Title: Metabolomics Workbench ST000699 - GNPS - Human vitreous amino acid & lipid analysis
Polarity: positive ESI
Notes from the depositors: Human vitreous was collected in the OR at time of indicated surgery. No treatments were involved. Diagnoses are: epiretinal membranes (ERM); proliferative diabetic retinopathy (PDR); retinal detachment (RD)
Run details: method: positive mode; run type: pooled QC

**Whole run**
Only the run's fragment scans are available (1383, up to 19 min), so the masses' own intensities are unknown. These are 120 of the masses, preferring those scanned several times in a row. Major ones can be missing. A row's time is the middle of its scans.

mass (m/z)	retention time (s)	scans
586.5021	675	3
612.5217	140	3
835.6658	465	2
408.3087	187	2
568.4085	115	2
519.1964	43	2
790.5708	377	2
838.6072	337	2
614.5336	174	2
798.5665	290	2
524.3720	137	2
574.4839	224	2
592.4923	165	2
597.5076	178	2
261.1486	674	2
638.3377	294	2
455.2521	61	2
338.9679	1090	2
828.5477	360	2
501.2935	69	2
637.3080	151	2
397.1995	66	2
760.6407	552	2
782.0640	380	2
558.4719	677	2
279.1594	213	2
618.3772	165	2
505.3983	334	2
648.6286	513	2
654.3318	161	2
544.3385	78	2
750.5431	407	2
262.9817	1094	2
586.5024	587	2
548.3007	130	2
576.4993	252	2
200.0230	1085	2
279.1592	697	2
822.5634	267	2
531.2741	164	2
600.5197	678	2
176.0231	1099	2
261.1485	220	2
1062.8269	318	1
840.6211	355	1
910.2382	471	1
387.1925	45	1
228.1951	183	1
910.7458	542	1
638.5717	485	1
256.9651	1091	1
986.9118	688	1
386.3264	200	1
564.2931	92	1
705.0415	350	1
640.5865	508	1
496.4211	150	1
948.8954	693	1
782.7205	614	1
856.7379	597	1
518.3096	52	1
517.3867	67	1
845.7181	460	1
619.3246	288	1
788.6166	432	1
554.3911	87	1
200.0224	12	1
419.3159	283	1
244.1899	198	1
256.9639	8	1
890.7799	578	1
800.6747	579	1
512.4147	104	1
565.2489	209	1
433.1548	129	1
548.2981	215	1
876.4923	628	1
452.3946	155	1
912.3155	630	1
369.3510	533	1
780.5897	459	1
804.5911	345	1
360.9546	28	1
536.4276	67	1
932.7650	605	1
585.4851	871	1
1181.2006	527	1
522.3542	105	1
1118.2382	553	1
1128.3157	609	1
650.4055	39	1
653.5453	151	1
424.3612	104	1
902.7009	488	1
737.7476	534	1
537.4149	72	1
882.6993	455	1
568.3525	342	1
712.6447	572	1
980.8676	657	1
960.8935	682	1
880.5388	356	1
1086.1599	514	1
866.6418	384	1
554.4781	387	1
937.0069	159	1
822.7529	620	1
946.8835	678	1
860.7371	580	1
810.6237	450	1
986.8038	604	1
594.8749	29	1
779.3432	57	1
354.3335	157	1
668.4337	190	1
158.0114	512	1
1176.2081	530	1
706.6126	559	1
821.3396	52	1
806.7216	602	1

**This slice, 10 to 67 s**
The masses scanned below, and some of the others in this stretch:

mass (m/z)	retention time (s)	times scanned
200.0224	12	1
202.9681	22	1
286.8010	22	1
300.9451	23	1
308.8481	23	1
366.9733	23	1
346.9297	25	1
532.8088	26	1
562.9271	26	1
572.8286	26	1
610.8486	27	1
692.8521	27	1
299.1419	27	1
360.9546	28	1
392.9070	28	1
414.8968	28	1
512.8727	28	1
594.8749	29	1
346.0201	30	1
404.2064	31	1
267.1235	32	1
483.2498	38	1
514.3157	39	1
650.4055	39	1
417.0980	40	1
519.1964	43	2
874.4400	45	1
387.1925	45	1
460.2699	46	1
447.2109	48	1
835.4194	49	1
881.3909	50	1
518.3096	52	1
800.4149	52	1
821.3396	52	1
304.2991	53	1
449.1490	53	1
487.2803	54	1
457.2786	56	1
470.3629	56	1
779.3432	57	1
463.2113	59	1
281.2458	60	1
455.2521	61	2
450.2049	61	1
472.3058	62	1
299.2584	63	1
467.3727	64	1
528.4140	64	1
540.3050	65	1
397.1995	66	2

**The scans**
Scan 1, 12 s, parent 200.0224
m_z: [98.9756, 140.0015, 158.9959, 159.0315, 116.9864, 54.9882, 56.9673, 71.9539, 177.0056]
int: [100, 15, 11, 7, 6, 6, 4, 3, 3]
Likely calcium adduct ion: CaC6H10NO4+. (p = 0.80)

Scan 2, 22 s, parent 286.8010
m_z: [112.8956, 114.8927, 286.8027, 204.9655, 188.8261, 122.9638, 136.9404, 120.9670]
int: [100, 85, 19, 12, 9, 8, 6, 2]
Likely inorganic or metal-containing ion. (p = 0.80)

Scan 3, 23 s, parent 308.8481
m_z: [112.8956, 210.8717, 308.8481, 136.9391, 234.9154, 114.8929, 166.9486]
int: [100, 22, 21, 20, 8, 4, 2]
Likely inorganic or metal-containing ion. (p = 0.80)

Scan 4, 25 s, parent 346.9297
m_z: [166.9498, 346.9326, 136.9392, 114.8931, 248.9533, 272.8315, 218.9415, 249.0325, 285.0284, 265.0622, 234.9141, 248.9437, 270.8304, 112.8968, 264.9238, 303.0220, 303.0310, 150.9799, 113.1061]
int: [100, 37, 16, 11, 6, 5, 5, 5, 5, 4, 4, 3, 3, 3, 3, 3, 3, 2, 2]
Likely inorganic or metal-containing ion. (p = 0.80)

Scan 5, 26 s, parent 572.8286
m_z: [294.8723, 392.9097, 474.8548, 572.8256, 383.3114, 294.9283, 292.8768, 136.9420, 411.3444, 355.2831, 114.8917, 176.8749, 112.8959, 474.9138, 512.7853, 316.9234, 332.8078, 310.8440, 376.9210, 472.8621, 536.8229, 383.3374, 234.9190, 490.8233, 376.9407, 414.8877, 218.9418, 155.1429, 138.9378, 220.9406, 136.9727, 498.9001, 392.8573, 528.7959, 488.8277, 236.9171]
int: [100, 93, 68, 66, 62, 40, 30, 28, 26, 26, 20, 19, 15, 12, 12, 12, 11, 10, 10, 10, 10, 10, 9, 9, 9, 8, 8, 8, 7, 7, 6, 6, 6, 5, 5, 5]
Likely inorganic or metal-containing ion. (p = 0.80)

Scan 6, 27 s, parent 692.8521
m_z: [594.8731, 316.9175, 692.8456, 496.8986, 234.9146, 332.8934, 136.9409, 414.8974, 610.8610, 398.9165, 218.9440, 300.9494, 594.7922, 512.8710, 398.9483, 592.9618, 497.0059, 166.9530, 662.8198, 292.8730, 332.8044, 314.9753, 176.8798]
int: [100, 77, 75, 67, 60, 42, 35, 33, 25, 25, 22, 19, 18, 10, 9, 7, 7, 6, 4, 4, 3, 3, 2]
Likely inorganic or metal-containing ion. (p = 0.80)

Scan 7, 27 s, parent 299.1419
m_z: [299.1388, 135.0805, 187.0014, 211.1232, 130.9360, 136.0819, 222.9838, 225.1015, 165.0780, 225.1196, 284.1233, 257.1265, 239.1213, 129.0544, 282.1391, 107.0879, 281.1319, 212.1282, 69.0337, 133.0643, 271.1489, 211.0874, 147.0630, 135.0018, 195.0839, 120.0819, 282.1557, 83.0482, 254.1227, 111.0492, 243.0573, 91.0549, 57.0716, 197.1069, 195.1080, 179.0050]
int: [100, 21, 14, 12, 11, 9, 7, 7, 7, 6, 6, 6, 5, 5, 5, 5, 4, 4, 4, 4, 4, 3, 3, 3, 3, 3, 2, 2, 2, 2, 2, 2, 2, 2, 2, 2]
Neutral losses: H2O to 281.1319, CO to 271.1489, C2H4O2 to 239.1213. Small ions: 120.0819 C8H10N+, 91.0549 C7H7+.

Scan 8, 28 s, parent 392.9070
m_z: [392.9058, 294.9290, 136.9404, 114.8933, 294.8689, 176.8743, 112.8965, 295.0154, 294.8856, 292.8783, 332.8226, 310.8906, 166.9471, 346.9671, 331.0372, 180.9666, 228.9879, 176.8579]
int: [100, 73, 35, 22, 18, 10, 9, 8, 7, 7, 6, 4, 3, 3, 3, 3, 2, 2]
Likely inorganic or metal-containing ion. (p = 0.80)

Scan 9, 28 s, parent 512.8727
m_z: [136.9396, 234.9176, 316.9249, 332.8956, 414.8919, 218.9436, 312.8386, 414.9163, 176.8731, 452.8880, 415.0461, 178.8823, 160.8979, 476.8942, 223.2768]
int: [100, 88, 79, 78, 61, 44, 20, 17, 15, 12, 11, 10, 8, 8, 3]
Likely inorganic or metal-containing ion. (p = 0.80)

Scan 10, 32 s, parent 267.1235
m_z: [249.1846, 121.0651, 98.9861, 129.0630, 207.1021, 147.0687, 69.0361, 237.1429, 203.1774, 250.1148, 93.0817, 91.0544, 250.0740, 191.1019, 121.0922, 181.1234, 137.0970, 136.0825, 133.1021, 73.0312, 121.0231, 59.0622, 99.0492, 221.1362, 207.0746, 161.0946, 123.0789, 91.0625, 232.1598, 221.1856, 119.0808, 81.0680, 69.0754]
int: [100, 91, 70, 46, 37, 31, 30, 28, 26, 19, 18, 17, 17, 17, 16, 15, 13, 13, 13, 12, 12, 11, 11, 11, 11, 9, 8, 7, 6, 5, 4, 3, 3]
Neutral losses: C2H4O2 to 207.1021, C3H2O3 to 181.1234, C6H10O4 to 121.0651. Small ions: 137.0970 C9H13O+, 133.1021 C10H13+, 91.0544 C7H7+. Possible markers: 91.0544 (benzyl or tropylium).

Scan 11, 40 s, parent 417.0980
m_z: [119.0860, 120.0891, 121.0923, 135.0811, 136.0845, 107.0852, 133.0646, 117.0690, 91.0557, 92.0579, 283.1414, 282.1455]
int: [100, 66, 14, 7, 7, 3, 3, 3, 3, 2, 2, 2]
Small ions: 135.0811 C9H11O+, 119.0860 C9H11+.

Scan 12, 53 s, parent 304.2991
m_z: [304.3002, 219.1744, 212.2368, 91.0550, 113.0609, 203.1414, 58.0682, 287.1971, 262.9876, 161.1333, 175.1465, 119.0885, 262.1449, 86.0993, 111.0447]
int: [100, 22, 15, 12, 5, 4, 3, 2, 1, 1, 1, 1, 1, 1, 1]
Benzododecinium, CCCCCCCCCCCC[N+](C)(C)Cc1ccccc1 or a close isomer (C21H38N, [M]+).

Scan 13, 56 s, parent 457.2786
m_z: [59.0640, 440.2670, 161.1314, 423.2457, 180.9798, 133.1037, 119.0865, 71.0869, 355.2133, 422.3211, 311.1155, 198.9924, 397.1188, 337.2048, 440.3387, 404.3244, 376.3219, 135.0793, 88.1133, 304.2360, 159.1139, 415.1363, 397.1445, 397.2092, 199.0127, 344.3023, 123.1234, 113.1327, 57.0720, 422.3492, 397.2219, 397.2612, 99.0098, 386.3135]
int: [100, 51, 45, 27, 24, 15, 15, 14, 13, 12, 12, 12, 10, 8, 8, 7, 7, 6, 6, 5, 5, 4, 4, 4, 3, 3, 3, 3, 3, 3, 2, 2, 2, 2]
Tentative composition C22H42NaO8+. Another ion of the same compound would help confirm this.

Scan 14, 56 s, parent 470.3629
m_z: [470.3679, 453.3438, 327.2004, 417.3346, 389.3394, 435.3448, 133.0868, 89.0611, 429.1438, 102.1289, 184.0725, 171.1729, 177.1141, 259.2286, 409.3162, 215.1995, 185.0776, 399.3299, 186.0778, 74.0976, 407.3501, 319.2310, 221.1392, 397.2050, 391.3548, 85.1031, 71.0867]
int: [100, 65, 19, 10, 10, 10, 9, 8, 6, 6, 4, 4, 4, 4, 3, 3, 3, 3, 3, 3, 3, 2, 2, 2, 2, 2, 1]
Small ions: 133.0868 C6H13O3+, 102.1289 C6H16N+.

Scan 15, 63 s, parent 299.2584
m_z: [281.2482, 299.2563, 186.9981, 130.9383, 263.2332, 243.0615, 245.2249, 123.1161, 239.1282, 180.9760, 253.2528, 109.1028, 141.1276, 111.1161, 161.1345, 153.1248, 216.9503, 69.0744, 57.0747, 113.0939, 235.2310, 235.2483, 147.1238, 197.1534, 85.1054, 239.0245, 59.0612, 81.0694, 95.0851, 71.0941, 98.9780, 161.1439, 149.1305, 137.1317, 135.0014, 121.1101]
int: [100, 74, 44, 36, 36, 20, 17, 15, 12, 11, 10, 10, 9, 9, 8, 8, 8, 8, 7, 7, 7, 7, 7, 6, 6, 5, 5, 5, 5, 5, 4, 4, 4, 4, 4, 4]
Composition C18H35O3+; not identified further. This scan alone may not settle the call.

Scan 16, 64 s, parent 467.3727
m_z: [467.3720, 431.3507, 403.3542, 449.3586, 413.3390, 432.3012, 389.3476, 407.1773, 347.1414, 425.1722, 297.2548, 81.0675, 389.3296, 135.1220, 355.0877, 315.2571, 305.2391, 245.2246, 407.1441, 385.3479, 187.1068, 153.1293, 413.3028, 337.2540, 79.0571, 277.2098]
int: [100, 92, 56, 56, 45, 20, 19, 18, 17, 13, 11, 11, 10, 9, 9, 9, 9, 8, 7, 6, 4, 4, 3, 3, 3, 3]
Tentative composition C28H51O5+. This scan alone may not settle the call.

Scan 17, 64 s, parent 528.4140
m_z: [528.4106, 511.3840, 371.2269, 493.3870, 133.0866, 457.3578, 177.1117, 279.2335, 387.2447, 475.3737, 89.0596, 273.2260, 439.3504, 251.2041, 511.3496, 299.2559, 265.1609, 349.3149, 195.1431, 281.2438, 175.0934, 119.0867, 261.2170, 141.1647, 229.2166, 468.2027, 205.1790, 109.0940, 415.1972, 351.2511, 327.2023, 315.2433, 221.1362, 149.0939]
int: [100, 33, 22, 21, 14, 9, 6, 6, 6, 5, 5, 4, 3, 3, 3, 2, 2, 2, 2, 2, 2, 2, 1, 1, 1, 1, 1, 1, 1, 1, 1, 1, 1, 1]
Tentatively CCCCCCCCCCOCCOCCOCCOCCOCCOCCOCCOCCO or a related isomer (C26H54O9, [M+NH4]+). (p = 0.56).
Peak assignments:
- 89.0596 = C4H9O2+
- 119.0867 = C9H11+
- 133.0866 = C6H13O3+
- 141.1647 = C10H21+
- 177.1117 = C8H17O4+
- 279.2335 = C18H31O2+
- 371.2269 = C16H35O9+ loss of C10H23N
- 511.3840 = C26H55O9+ loss of NH3
- 528.4106 = precursor

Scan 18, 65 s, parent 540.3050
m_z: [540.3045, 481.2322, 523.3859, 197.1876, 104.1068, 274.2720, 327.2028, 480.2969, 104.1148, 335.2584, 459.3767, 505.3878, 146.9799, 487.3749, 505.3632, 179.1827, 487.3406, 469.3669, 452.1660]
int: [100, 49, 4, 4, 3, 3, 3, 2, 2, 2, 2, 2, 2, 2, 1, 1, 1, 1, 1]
Neutral losses: C3H9N to 481.2322. Small ions: 104.1068 C5H14NO+.

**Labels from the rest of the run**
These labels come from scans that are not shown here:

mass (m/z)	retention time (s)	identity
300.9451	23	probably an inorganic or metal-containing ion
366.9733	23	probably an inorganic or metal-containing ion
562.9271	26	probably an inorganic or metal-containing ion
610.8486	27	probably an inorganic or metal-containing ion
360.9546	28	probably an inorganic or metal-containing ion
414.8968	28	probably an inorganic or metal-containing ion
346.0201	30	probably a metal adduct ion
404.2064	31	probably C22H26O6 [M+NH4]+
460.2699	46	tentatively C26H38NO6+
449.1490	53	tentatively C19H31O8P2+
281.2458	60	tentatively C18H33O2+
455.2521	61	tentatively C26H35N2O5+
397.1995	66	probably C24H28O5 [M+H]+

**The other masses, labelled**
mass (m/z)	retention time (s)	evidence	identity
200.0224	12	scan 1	probably a calcium adduct ion
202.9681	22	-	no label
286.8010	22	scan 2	probably an inorganic or metal-containing ion
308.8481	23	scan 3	probably an inorganic or metal-containing ion
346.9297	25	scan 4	probably an inorganic or metal-containing ion
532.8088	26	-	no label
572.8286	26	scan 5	probably an inorganic or metal-containing ion
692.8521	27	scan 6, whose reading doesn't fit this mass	no label
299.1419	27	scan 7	no label
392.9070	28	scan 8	probably an inorganic or metal-containing ion
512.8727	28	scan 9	probably an inorganic or metal-containing ion
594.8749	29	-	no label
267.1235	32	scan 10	no label
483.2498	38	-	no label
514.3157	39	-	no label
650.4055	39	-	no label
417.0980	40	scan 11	no label
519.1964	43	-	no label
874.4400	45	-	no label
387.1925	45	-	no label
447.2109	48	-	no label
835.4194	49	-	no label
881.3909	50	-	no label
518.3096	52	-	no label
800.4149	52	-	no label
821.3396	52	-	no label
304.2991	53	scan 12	likely Benzododecinium or an isomer, C21H38N [M]+, usually a lab contaminant
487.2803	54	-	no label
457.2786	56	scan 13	tentatively C22H42NaO8+
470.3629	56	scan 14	no label
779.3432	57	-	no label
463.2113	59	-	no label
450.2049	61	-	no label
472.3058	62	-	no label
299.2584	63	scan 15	probably C18H35O3+
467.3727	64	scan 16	tentatively C28H51O5+
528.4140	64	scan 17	tentatively CCCCCCCCCCOCCOCCOCCOCCOCCOCCOCCOCCO or an isomer, C26H54O9 [M+NH4]+, usually a lab contaminant
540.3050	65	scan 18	no label